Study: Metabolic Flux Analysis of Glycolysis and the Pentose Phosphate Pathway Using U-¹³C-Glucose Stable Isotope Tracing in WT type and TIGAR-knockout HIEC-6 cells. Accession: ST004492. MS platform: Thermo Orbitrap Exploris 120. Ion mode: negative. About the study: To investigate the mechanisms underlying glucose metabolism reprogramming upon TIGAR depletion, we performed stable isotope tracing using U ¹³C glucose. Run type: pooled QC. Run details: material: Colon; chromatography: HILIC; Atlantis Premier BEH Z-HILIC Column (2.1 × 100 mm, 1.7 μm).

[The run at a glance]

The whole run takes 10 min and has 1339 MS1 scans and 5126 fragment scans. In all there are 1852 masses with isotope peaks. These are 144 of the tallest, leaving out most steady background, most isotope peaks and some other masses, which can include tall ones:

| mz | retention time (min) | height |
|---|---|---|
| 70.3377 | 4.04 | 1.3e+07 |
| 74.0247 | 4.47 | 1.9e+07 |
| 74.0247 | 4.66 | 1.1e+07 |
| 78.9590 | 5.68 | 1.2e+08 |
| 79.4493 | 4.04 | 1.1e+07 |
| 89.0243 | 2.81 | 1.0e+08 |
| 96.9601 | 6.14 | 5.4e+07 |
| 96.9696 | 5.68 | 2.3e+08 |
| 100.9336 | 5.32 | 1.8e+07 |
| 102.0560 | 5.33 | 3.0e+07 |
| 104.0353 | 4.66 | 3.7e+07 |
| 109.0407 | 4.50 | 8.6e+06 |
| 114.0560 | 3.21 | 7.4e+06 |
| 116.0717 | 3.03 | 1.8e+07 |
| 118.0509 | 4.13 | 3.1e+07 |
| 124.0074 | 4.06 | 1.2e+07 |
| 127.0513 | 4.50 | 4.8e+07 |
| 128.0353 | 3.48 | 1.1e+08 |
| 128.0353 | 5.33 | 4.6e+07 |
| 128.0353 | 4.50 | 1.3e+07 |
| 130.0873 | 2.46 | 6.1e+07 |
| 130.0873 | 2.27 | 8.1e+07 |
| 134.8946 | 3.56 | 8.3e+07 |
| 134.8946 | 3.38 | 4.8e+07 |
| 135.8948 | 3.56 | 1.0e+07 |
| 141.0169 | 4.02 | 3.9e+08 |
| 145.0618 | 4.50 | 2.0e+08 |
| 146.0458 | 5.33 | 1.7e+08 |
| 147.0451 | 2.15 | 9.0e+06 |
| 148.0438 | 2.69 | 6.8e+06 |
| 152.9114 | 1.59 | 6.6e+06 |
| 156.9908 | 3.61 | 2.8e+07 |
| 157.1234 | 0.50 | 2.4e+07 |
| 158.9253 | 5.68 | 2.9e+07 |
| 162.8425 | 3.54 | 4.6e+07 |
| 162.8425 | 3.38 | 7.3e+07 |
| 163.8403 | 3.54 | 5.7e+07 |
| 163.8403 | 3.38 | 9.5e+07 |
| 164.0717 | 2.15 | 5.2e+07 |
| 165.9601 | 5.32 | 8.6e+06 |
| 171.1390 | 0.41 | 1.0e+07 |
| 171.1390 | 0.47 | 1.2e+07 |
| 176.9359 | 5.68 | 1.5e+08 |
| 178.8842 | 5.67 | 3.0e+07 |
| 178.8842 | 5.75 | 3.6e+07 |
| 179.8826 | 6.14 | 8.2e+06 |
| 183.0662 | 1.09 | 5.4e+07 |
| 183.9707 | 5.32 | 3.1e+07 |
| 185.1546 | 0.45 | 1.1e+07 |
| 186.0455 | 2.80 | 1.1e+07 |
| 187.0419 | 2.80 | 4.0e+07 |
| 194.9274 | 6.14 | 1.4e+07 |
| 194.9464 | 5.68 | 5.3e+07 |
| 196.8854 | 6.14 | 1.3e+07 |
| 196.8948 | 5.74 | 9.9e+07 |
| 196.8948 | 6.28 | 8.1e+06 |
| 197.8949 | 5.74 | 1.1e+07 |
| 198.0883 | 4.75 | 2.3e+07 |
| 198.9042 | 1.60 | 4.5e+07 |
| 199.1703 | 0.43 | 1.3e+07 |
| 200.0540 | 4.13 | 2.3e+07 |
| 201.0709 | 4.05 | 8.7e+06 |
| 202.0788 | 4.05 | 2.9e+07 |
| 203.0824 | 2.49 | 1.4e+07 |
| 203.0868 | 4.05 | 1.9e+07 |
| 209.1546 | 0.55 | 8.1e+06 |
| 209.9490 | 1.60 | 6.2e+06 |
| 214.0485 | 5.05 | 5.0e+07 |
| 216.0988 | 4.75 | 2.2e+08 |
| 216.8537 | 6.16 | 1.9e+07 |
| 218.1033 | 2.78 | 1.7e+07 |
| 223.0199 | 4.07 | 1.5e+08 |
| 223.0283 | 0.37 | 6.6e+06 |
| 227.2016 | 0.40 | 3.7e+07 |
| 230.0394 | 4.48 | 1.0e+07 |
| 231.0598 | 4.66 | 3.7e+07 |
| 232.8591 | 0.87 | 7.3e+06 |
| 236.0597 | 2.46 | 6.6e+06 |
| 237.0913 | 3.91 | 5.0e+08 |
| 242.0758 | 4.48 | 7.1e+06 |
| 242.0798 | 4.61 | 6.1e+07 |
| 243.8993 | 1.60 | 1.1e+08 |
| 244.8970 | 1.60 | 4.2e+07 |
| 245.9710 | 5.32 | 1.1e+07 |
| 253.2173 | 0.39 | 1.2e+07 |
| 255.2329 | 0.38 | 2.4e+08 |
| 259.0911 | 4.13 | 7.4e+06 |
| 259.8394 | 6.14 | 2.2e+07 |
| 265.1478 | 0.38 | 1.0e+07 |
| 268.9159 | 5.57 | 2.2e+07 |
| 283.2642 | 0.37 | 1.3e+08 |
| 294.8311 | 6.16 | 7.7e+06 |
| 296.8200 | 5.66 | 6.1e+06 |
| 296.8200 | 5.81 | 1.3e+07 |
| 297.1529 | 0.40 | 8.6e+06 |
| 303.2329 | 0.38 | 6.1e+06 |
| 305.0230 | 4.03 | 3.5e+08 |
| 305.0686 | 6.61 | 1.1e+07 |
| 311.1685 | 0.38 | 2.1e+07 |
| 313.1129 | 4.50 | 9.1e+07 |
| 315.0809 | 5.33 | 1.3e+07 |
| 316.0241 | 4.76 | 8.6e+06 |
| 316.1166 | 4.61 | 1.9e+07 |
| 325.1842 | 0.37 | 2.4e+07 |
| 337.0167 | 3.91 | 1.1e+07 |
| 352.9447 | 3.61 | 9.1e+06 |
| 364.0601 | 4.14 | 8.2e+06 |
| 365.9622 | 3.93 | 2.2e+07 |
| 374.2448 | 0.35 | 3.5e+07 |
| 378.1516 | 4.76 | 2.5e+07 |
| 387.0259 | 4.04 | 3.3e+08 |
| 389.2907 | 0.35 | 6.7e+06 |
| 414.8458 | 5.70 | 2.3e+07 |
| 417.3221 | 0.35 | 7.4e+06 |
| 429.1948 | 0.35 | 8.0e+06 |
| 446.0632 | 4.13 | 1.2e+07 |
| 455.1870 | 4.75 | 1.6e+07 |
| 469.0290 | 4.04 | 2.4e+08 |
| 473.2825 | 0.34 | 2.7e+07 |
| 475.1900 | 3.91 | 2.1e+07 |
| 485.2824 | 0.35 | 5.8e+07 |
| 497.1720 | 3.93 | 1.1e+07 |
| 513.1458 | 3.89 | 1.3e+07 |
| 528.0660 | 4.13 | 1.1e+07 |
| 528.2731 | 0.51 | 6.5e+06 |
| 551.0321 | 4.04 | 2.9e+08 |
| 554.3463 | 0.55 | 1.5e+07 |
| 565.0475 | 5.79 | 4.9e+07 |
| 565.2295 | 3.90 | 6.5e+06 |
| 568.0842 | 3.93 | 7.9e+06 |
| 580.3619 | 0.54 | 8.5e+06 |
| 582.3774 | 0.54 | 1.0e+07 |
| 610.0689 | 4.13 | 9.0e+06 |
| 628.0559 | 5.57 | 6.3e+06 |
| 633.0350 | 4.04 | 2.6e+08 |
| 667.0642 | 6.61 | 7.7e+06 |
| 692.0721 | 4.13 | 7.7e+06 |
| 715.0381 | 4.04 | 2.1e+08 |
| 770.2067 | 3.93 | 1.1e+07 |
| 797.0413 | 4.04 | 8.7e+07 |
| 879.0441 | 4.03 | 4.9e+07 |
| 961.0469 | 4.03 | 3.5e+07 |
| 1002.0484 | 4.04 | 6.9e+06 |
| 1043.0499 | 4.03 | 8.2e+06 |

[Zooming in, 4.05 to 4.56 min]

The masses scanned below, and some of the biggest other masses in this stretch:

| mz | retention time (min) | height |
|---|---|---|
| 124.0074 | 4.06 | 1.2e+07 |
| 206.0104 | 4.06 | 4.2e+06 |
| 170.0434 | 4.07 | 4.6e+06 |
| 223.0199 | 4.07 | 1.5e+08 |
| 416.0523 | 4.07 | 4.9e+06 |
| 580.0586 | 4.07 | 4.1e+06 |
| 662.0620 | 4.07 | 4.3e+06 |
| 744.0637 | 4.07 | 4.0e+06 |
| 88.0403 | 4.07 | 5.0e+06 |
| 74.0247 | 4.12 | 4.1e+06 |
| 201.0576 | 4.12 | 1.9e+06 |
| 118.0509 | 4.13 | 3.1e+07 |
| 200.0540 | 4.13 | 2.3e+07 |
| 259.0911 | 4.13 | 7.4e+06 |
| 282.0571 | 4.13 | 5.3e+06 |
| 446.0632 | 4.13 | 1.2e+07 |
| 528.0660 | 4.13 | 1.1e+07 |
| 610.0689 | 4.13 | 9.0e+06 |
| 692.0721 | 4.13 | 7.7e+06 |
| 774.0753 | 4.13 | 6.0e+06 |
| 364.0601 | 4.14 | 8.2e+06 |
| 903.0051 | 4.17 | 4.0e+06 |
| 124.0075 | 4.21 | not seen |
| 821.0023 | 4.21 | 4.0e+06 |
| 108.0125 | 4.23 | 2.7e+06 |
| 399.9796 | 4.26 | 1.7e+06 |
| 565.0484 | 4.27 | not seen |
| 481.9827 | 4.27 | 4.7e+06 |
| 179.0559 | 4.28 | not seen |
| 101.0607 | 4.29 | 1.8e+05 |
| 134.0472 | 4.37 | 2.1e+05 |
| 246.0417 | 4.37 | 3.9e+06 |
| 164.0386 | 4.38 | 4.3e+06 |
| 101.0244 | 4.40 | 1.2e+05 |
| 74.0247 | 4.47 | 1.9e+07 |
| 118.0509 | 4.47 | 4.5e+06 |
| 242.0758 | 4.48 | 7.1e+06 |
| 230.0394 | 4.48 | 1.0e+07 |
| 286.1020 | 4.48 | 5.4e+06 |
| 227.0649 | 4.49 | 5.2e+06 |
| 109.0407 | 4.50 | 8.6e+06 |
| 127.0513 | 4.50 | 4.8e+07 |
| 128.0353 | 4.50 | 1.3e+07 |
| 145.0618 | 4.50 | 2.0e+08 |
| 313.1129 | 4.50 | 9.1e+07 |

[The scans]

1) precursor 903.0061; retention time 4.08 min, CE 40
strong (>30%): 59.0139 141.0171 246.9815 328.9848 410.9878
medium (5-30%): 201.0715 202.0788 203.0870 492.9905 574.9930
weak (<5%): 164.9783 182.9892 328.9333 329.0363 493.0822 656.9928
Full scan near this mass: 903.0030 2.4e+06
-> Probably not a sample metabolite as such: salt cluster ion, C20H33O24Na9K-.

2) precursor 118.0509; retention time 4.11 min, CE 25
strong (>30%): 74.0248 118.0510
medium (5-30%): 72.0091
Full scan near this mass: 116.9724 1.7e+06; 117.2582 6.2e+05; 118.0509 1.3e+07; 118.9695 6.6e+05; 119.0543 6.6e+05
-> Likely threonine, CC(O)C(N)C(=O)O (C4H9NO3, [M-H]-). Likely class: Carboxylic acids and derivatives.
Ranked candidates for C4H9NO3 [M-H]-: threonine, CC(O)C(N)C(=O)O: 0.80 | 1-amino-1,3-dihydroxybutan-2-one, CC(O)C(=O)C(N)O: 0.04 | none of these: 0.16
Peak assignments: 72.0091 C2H2NO2- (C2H6O lost) | 74.0248 C2H4NO2- glycinate | 118.0510 C4H8NO3- (precursor)

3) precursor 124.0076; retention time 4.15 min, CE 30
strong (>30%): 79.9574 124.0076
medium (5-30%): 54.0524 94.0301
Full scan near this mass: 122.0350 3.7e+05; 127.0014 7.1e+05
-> Tentative composition C2H6NO3S-.
Ranked candidates for C2H7NO3S [M-H]-: Taurine, NCCS(=O)(=O)O: 0.48 | none of these: 0.52

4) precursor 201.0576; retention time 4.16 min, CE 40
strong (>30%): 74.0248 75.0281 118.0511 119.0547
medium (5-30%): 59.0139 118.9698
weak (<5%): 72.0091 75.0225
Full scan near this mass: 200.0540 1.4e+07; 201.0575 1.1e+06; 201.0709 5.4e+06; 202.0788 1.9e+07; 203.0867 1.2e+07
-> Small ions: 59.0139 C2H3O2-. The spectrum may be mixed.

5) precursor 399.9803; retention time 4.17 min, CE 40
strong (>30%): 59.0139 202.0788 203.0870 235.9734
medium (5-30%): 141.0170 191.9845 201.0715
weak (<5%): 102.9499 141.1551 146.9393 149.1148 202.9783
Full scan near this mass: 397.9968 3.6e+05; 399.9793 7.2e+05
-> Probably not a sample metabolite as such: salt cluster ion, C8H14NO10PNa2K-.

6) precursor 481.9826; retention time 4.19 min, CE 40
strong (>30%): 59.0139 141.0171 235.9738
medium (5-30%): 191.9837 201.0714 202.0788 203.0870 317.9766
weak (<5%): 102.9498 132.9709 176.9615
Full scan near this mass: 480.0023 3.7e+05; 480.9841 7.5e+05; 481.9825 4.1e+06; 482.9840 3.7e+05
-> Probably not a sample metabolite as such: salt cluster ion, C10H17NO12PNa3K-.

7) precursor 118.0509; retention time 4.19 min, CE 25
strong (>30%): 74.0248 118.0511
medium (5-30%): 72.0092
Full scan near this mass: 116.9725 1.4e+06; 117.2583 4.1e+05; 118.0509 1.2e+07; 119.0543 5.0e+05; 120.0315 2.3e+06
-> Likely threonine, CC(O)C(N)C(=O)O (C4H9NO3, [M-H]-). Likely class: Carboxylic acids and derivatives.
Ranked candidates for C4H9NO3 [M-H]-: threonine, CC(O)C(N)C(=O)O: 0.80 | 1-amino-1,3-dihydroxybutan-2-one, CC(O)C(=O)C(N)O: 0.04 | none of these: 0.16
Peak assignments: 72.0092 C2H2NO2- (C2H6O lost) | 74.0248 C2H4NO2- glycinate | 118.0511 C4H8NO3- (precursor)

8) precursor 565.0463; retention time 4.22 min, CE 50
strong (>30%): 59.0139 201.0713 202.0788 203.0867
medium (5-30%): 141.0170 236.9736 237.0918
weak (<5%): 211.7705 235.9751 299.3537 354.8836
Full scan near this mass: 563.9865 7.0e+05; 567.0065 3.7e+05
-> C15H23N2O17P2-; most likely C15H24N2O17P2 as [M-H]-. No structure assigned. Likely class: Pyrimidine nucleotides.
Peak assignments: 59.0139 C2H3O2-

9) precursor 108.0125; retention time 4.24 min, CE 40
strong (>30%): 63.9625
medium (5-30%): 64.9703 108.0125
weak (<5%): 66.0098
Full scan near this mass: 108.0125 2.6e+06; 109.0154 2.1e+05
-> Tentatively Hypotaurine, NCCS(=O)O (C2H7NO2S, [M-H]-).
Ranked candidates for C2H7NO2S [M-H]-: Hypotaurine, NCCS(=O)O: 0.69 | [methyl(sulfino)amino]methane, CN(C)S(=O)O: 0.11 | CCN[SH](=O)=O: 0.11 | none of these: 0.09
Peak assignments: 64.9703 HO2S- (C2H5N lost) | 108.0125 C2H6NO2S- (precursor)

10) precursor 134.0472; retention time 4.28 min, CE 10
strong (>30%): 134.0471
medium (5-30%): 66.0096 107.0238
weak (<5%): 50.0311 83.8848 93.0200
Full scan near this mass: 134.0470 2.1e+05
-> Ion formula C5H4N5-; adduct and structure open.

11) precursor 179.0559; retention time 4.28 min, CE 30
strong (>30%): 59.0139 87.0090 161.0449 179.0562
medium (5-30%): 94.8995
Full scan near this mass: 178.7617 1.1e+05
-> Ion formula C6H11O6-; adduct and structure open.
Peak assignments: 59.0139 C2H3O2- | 87.0090 C3H3O3- (C3H8O3 lost) | 161.0449 C6H9O5- (H2O lost) | 179.0562 C6H11O6- (precursor)

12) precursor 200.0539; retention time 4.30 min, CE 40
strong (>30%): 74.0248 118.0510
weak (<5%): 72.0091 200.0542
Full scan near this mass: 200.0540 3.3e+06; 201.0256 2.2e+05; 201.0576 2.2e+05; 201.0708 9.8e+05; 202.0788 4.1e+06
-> Appears at about the same time as scan 2, and the two masses fit one molecule, C4H9NO3, as [M-H]- there and [M-H+CH3COONa]- here. So this ion is probably C6H11NNaO5-.
Peak assignments: 72.0091 C2H2NO2- | 74.0248 C2H4NO2- | 118.0510 C4H8NO3- (C2H3NaO2 lost) | 200.0542 C6H11NNaO5- (precursor)

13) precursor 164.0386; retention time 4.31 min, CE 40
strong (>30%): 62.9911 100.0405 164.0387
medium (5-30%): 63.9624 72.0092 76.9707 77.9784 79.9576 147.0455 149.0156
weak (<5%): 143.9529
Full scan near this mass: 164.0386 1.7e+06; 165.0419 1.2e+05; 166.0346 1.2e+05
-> Formula C5H11NO3S, ion [M-H]-. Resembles Methionine sulfoxide (CS(=O)CCC(N)C(=O)O) but not peak for peak; possibly an isomer.
Peak assignments: 62.9911 CH3OS- | 72.0092 C2H2NO2- (C3H8OS lost) | 76.9707 CHO2S- (C4H9NO lost) | 100.0405 C4H6NO2- (CH4OS lost) | 164.0387 C5H10NO3S- (precursor)

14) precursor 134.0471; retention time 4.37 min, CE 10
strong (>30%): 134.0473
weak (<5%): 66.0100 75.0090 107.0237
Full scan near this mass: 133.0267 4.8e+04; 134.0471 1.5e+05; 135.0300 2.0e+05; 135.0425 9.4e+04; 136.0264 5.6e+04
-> Ion formula C5H4N5-; adduct and structure open.

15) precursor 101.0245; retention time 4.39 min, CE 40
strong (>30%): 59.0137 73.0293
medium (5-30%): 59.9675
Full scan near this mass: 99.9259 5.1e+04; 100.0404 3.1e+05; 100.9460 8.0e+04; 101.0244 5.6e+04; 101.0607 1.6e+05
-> Ion formula C4H5O3-; adduct and structure open. Possibly formed in the source.
Peak assignments: 59.0137 C2H3O2- (C2H2O lost) | 73.0293 C3H5O2- (CO lost)

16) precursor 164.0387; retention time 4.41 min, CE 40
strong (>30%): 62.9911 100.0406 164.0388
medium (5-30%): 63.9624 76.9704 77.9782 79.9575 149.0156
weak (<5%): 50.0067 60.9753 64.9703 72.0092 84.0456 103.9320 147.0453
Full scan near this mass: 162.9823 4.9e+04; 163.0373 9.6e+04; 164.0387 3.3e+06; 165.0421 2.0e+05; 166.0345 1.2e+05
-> Tentative: Methionine sulfoxide (C5H11NO3S, [M-H]-), NC(CCS(C)=O)C(=O)O, or a close isomer. (Carboxylic acids and derivatives).
Peak assignments: 60.9753 CHOS- | 62.9911 CH3OS- | 72.0092 C2H2NO2- (C3H8OS lost) | 76.9704 CHO2S- (C4H9NO lost) | 100.0406 C4H6NO2- (CH4OS lost) | 164.0388 C5H10NO3S- (precursor)

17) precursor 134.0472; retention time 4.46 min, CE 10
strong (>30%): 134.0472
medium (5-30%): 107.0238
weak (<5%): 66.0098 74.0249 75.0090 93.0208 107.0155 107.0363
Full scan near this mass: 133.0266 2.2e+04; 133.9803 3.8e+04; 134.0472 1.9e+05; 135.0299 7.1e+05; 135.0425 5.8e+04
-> Ion formula C5H4N5-; adduct and structure open.
Peak assignments: 107.0363 C4H3N4- (HCN lost) | 134.0472 C5H4N5- (precursor)

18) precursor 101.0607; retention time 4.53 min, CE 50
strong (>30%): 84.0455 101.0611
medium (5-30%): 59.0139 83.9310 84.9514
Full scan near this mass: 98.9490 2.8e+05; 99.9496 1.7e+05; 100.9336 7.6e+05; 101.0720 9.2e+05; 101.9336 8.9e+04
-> Tentative composition C5H9O2-. The spectrum may be mixed.

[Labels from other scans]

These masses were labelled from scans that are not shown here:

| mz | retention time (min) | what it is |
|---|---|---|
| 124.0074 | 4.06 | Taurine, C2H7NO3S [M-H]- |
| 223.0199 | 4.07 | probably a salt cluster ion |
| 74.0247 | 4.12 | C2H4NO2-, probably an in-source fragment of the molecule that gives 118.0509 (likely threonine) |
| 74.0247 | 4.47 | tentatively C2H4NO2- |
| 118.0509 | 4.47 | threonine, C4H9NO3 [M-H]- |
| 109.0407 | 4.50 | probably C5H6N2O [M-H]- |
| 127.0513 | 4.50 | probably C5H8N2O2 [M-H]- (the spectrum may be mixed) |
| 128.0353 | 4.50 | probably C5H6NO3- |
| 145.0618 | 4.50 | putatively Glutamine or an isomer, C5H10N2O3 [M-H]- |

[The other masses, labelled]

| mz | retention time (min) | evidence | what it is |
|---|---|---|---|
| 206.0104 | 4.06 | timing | probably [M-H+CH3COONa]- of the molecule that gives 124.0074 (Taurine) |
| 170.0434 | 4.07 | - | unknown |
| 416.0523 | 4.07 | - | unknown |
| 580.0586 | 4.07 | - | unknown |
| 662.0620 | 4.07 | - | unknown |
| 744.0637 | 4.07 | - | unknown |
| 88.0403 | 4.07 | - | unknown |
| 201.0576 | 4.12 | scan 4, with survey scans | probably an isotope peak of 200.0540 |
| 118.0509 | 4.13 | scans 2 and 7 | likely threonine, C4H9NO3 [M-H]- |
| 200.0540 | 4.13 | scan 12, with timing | probably [M-H+CH3COONa]- of the molecule that gives 118.0509 (likely threonine) |
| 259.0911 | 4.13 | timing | probably [2M+Na-2H]- of the molecule that gives 118.0509 (likely threonine) |
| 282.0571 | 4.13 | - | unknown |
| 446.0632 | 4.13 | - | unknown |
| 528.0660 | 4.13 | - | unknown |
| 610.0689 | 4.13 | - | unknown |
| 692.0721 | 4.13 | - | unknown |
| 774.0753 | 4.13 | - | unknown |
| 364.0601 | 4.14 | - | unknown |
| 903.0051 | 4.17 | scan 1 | probably a salt cluster ion |
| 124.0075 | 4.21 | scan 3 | tentatively C2H6NO3S- (not in the survey scan, so doubtful) |
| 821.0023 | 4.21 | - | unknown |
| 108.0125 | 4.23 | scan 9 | tentatively Hypotaurine, C2H7NO2S [M-H]- |
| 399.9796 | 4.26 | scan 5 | probably a salt cluster ion |
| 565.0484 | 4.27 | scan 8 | probably C15H24N2O17P2 [M-H]- (not in the survey scan, so doubtful) |
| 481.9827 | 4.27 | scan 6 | probably a salt cluster ion |
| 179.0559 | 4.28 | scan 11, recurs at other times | C6H11O6- (not in the survey scan, so doubtful) (perhaps background, or a peak's tail) |
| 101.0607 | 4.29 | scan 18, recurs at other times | tentatively C5H9O2- (the spectrum may be mixed) (perhaps background, or a peak's tail) |
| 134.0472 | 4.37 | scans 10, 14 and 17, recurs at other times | C5H4N5- (perhaps background, or a peak's tail) |
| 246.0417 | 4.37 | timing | probably [M-H+CH3COONa]- of the molecule that gives 164.0386 (tentatively Methionine sulfoxide or an isomer) |
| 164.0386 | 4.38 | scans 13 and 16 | tentatively Methionine sulfoxide or an isomer, C5H11NO3S [M-H]- |
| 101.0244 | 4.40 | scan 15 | C4H5O3- |
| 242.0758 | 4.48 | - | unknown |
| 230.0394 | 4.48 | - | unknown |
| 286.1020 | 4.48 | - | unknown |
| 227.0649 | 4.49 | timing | probably [M-H+CH3COONa]- of the molecule that gives 145.0618 (putatively Glutamine or an isomer) |
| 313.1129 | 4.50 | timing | probably [2M+Na-2H]- of the molecule that gives 145.0618 (putatively Glutamine or an isomer) |

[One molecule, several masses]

- At 4.06 min, 2 masses probably come from one molecule, Taurine (C2H7NO3S): 124.0074 [M-H]- and 206.0104 [M-H+CH3COONa]-.
- At 4.13 min, 4 masses probably come from one molecule, likely threonine (C4H9NO3): 118.0509 [M-H]-, 200.0540 [M-H+CH3COONa]-, 259.0911 [2M+Na-2H]- and 74.0247 fragment.
- At 4.38 min, 2 masses probably come from one molecule, tentatively Methionine sulfoxide or an isomer (C5H11NO3S): 164.0386 [M-H]- and 246.0417 [M-H+CH3COONa]-.
- At 4.50 min, 3 masses probably come from one molecule, putatively Glutamine or an isomer (C5H10N2O3): 145.0618 [M-H]-, 227.0649 [M-H+CH3COONa]- and 313.1129 [2M+Na-2H]-.